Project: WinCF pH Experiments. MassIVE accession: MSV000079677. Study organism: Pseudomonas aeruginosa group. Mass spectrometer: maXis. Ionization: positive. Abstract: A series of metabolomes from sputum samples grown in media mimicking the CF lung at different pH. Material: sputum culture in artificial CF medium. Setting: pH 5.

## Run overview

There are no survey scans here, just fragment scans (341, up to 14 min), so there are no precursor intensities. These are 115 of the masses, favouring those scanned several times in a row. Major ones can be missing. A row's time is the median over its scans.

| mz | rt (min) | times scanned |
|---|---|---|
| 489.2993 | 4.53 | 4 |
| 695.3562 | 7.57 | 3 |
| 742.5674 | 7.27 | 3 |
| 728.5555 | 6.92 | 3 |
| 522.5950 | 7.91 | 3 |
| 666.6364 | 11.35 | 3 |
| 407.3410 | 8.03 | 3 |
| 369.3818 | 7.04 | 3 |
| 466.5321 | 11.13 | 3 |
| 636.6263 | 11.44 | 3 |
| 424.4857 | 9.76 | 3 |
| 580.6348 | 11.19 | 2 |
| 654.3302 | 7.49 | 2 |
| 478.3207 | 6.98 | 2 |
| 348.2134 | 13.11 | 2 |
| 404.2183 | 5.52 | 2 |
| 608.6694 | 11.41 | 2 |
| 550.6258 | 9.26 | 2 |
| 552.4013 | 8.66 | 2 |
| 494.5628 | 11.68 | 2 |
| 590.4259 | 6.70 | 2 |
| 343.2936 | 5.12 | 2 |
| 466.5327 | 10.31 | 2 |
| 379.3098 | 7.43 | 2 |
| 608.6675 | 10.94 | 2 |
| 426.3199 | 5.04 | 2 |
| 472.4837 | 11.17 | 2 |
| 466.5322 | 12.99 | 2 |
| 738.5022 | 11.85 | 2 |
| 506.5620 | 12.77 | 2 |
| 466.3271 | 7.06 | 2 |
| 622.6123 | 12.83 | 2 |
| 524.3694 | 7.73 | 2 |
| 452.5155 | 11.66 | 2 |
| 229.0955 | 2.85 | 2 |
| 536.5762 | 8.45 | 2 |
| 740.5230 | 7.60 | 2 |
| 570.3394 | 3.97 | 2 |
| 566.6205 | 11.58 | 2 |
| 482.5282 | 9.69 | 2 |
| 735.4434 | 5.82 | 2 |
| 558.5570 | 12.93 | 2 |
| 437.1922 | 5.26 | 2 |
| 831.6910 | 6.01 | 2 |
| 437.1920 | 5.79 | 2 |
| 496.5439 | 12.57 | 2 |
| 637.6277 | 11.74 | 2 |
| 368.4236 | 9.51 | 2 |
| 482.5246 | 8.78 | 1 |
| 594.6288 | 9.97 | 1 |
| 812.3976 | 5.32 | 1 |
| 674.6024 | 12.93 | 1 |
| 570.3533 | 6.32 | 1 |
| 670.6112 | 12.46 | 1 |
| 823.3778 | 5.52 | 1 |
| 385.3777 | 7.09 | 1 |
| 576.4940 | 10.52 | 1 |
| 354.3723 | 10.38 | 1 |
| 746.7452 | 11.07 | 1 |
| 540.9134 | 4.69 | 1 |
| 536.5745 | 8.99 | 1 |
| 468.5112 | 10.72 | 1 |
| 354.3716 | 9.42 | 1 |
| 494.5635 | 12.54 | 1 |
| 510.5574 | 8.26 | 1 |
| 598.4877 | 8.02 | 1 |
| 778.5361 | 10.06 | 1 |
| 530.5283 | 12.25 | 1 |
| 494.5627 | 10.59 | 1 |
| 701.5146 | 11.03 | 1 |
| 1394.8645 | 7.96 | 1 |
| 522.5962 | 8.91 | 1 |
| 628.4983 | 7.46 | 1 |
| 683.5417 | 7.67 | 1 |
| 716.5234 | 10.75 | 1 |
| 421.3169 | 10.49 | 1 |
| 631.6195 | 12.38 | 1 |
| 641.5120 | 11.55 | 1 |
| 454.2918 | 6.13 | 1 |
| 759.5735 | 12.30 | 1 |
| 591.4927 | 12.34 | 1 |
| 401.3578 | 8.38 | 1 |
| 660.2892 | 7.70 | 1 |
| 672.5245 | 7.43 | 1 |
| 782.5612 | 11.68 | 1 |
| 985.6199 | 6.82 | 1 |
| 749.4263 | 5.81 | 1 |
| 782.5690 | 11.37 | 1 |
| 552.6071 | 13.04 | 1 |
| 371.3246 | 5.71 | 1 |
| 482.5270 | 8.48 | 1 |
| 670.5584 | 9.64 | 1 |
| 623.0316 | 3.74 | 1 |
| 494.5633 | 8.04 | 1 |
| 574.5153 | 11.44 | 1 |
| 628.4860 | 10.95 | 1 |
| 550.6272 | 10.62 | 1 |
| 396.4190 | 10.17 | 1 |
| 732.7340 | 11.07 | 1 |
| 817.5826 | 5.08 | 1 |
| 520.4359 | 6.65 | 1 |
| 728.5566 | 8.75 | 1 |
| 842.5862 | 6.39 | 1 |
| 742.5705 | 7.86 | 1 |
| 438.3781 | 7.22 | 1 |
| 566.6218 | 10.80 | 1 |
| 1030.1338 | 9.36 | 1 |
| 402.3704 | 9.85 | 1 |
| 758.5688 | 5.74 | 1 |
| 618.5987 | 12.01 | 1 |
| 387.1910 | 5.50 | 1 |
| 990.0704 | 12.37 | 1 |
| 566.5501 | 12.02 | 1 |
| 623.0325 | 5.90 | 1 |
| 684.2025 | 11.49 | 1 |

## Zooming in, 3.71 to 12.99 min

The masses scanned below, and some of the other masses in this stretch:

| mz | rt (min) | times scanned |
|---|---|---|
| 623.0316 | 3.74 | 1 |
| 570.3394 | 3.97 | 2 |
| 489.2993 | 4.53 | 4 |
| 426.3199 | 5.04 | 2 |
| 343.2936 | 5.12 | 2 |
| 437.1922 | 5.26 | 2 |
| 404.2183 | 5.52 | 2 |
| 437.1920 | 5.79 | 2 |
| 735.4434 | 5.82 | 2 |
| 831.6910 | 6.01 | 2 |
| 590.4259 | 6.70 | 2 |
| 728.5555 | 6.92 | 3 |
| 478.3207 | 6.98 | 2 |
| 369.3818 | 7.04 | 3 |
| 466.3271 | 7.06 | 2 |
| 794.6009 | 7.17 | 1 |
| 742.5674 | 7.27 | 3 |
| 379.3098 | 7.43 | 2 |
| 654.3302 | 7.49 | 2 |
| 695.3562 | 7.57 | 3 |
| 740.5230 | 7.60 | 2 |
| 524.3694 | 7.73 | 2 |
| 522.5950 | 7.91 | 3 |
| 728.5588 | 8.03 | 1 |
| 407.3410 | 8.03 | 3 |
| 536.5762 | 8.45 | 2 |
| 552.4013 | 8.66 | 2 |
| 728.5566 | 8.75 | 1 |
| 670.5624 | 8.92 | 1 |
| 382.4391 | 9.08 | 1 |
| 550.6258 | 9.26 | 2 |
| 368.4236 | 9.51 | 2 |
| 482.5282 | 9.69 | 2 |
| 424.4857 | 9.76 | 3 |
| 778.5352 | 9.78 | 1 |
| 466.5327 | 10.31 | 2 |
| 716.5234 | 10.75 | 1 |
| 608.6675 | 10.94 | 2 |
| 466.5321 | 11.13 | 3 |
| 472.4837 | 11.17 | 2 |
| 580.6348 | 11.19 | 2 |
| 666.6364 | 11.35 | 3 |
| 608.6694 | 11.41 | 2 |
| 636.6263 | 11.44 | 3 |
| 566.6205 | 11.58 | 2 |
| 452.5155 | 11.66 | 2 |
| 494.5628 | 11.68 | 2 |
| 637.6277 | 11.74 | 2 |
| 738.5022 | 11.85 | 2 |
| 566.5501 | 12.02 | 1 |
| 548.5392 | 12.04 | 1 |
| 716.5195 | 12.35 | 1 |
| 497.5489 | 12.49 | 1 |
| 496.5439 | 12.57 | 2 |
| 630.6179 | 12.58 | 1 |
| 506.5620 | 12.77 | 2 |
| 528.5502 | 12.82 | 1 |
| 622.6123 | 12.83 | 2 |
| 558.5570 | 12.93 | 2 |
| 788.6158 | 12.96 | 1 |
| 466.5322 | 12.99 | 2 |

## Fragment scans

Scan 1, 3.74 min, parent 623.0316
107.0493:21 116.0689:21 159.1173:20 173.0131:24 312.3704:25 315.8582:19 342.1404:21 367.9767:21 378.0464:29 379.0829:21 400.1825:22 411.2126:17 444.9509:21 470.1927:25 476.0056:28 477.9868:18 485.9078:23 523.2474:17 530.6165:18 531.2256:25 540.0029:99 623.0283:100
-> By mass alone: 159.1173 C12H15+, 107.0493 C7H7O+. No confident formula. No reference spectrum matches.

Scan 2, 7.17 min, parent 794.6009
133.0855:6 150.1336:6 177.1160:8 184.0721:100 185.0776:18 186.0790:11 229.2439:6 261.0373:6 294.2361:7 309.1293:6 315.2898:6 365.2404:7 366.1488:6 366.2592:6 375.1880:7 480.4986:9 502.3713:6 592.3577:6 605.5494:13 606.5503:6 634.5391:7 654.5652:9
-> Ion formula probably C46H85NO7P+. A better scan would help confirm this.

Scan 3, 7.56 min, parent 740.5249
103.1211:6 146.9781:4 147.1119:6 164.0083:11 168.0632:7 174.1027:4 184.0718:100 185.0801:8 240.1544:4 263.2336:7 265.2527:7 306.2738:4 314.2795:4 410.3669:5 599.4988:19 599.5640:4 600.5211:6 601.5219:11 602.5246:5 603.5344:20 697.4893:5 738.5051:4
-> Assigned ions: 603.5344 C39H71O4+, 601.5219 C39H69O4+, 599.4988 C39H67O4+, 265.2527 C18H33O+, 185.0801 C9H13O4+. The ion is C41H75NO8P+. Likely class: Glycerophospholipids.

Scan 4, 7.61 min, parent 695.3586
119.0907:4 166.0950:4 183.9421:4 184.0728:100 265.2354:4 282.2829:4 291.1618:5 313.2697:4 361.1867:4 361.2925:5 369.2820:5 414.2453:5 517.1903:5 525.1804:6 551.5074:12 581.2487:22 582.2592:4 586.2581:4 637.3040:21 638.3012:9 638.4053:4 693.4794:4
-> Formula only (level 4): C37H43FN10O3, [M+H]+.

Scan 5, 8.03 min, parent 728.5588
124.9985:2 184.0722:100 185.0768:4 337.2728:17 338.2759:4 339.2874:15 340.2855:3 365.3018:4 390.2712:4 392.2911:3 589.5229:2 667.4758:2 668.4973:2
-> The ion is C41H79NO7P+. Likely class: Glycerophospholipids.

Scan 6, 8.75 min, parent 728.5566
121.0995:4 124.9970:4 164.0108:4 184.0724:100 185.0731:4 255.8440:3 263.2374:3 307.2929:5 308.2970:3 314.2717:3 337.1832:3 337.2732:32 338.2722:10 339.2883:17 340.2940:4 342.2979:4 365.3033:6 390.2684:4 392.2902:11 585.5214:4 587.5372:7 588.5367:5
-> The ion is C41H79NO7P+. Likely class: Glycerophospholipids.

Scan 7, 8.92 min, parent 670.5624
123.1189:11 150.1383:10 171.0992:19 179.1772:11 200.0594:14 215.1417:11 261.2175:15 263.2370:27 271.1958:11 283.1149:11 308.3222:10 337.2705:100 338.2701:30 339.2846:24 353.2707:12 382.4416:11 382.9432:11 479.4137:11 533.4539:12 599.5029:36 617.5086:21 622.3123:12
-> Ion formula probably C39H76NO7+. A better scan would help confirm this.

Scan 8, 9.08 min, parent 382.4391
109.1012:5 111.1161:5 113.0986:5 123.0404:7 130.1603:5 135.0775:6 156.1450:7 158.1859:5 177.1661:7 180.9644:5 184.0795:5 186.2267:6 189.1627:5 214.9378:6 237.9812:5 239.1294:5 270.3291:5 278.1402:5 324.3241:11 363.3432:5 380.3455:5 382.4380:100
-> Ion formula probably C26H56N+. A better scan would help confirm this.

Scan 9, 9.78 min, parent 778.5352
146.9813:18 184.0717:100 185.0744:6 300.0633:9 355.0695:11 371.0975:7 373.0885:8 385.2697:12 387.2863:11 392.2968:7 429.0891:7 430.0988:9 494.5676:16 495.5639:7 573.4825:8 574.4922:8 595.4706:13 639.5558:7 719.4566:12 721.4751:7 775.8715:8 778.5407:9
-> Likely the lipid PC 36:6 (C44H76NO8P, [M+H]+).

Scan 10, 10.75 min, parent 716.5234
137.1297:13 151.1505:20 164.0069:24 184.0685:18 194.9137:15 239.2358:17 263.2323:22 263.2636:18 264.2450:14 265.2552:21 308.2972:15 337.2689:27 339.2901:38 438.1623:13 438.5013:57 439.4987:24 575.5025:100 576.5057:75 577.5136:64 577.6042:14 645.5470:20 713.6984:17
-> The ion is C39H75NO8P+. Likely class: Glycerophospholipids.

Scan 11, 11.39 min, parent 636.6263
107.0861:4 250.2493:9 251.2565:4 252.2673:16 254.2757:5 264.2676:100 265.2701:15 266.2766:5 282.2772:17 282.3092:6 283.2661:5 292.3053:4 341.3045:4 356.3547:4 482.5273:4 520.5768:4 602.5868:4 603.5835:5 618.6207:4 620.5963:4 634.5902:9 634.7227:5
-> Fragments are those of a ceramide. Mass fits Cer 18:1;O2/23:0, C41H81NO3, as [M+H]+.

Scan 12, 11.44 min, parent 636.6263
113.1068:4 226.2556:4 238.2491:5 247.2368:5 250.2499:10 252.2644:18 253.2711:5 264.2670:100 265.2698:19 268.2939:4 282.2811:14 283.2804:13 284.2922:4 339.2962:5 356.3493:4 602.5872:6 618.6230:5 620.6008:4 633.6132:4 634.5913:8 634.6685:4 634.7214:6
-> Fragment formulas: 602.5872 C40H76NO2+, 264.2670 C18H34N+. [M+H]+ of Cer 18:1;O2/23:0, C41H81NO3 (rule-based lipid annotation).

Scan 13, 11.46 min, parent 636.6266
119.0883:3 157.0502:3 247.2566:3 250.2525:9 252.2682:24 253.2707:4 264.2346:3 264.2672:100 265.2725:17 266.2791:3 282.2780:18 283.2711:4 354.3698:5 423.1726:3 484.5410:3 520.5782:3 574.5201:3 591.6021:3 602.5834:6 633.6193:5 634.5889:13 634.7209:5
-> Fragments are those of a ceramide. Mass fits Cer 18:1;O2/23:0, C41H81NO3, as [M+H]+. Double-bond positions are not determined.

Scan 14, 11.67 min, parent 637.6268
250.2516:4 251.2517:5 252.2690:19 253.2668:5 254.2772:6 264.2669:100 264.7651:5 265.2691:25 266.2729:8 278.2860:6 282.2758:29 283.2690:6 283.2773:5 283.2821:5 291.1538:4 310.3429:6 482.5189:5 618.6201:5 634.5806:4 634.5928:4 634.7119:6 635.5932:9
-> Likely the lipid Cer 40:2;O2 (C40H77NO3, [M+NH4]+).

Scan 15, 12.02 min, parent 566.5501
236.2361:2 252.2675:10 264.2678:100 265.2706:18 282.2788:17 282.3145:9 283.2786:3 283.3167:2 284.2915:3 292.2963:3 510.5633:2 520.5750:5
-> Assigned ions: 282.2788 C18H36NO+, 264.2678 C18H34N+, 252.2675 C17H34N+. ceramide; Cer 18:1;O2/18:0; C36H71NO3; [M+H]+. Double-bond positions are not determined.

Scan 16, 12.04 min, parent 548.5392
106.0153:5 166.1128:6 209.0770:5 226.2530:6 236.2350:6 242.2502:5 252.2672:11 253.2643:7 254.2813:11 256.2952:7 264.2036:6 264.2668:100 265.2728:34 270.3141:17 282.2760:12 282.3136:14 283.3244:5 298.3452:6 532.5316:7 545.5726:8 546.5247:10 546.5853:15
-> Peaks explained: 282.3136 C19H40N+, 270.3141 C18H40N+, 264.2668 C18H34N+, 252.2672 C17H34N+. Lipid: Cer 18:1;O2/18:0 (C36H71NO3, [M+H-H2O]+).

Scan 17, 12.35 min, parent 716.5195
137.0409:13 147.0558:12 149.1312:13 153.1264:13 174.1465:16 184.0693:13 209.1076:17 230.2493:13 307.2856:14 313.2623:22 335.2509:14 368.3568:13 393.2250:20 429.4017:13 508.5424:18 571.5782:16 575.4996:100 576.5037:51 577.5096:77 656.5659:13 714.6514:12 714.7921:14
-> Precursor loses C2H8NO4P to 575.4996. Ion formula probably C39H75NO8P+.

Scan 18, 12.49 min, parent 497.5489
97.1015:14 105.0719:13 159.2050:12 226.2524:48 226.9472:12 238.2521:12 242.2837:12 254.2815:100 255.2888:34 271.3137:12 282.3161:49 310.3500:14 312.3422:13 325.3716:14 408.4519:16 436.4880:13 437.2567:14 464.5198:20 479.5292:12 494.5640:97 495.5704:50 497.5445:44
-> By mass alone: 97.1015 C7H13+. No confident formula. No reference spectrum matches.

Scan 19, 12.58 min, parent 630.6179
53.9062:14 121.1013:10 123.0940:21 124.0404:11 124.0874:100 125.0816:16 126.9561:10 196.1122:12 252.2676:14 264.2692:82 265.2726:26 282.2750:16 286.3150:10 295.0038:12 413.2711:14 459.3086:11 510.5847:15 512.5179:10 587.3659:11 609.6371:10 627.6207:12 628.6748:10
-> Level 3: Cer 18:1;O2/24:1 | C42H81NO3 | [M+H-H2O]+.

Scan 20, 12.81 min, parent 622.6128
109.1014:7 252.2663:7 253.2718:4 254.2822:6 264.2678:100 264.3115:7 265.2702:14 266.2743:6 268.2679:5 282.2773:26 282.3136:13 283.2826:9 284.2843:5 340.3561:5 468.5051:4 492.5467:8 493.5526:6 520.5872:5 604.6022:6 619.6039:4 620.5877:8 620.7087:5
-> [M+H]+ of Cer 18:1;O2/22:0, C40H79NO3 (rule-based lipid annotation).

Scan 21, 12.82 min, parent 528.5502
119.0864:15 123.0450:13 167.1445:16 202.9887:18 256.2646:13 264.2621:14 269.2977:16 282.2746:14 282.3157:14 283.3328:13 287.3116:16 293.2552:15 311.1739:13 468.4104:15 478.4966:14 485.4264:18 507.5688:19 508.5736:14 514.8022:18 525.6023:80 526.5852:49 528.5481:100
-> By mass alone: 123.0450 C7H7O2+, 119.0864 C9H11+. No confident formula. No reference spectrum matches.

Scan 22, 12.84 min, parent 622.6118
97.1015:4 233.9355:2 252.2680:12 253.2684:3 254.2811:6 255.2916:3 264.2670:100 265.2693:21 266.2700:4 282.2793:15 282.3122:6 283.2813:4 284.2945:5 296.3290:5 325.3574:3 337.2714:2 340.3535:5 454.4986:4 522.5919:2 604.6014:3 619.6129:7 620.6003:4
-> Peaks explained: 282.2793 C18H36NO+, 264.2670 C18H34N+. Cer 18:1;O2/22:0, C40H79NO3, [M+H]+; ceramide by its class-specific fragments. Double-bond positions are not determined.

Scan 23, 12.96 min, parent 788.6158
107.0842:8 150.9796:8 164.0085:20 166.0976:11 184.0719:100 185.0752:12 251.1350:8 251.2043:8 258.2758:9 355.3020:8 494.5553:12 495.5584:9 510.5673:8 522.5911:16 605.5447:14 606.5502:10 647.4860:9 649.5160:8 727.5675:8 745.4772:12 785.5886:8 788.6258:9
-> Assigned ions: 727.5675 C42H80O7P+, 649.5160 C36H74O7P+, 150.9796 C3H4O5P+. PC 36:1, C44H86NO8P, [M+H]+; phosphatidylcholine by its class-specific fragments.

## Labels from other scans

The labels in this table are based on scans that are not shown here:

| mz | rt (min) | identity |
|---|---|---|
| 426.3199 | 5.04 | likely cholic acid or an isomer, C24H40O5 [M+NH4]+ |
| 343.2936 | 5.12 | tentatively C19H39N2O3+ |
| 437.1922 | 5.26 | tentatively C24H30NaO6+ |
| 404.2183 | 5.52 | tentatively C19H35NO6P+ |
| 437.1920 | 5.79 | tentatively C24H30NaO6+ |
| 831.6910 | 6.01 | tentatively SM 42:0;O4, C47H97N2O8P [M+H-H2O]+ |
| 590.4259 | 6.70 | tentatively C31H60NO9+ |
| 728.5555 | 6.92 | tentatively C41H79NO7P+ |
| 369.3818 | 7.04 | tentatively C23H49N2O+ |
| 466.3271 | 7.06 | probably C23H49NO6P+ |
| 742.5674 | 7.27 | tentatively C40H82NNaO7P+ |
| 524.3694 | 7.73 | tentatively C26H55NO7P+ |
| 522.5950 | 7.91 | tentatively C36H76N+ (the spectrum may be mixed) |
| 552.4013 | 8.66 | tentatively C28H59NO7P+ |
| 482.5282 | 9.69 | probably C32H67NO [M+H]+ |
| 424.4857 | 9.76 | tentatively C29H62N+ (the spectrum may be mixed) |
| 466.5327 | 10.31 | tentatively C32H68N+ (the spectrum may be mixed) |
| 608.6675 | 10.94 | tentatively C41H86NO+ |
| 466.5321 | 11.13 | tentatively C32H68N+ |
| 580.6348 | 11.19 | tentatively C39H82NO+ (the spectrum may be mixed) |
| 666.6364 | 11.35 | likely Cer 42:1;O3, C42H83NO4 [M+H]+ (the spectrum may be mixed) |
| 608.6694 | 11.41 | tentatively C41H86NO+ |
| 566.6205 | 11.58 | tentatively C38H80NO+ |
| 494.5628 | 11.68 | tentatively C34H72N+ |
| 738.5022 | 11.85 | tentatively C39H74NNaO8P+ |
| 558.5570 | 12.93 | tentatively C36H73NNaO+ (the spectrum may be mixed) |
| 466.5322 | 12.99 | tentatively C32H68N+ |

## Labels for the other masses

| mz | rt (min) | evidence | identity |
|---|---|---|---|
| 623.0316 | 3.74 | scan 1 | no label |
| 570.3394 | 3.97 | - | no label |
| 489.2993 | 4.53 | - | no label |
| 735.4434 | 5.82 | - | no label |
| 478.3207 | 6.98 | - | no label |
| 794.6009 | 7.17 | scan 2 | tentatively C46H85NO7P+ |
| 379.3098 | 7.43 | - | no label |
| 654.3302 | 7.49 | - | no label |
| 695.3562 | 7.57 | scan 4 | probably C37H43FN10O3 [M+H]+ |
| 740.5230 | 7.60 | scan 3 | C41H75NO8P+ |
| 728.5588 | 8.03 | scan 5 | C41H79NO7P+ |
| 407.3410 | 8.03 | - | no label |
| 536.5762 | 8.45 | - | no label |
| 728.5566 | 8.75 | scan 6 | C41H79NO7P+ |
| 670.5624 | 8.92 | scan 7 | tentatively C39H76NO7+ |
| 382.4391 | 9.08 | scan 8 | tentatively C26H56N+ |
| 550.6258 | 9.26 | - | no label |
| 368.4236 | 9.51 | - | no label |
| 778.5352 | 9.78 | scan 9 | likely PC 36:6, C44H76NO8P [M+H]+ |
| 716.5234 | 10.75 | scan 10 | C39H75NO8P+ |
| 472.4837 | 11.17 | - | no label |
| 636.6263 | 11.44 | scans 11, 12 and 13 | Cer 18:1;O2/23:0, C41H81NO3 [M+H]+ |
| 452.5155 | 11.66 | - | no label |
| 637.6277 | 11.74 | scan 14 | likely Cer 40:2;O2, C40H77NO3 [M+NH4]+ |
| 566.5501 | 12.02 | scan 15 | Cer 18:1;O2/18:0, C36H71NO3 [M+H]+ |
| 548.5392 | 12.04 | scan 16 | Cer 18:1;O2/18:0, C36H71NO3 [M+H-H2O]+ |
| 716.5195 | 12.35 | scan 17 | tentatively C39H75NO8P+ |
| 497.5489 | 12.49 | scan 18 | no label |
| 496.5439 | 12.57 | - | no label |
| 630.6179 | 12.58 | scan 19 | Cer 18:1;O2/24:1, C42H81NO3 [M+H-H2O]+ |
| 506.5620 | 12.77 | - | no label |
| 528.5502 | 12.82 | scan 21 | no label |
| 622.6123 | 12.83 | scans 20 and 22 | Cer 18:1;O2/22:0, C40H79NO3 [M+H]+ |
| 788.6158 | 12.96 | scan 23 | PC 36:1, C44H86NO8P [M+H]+ |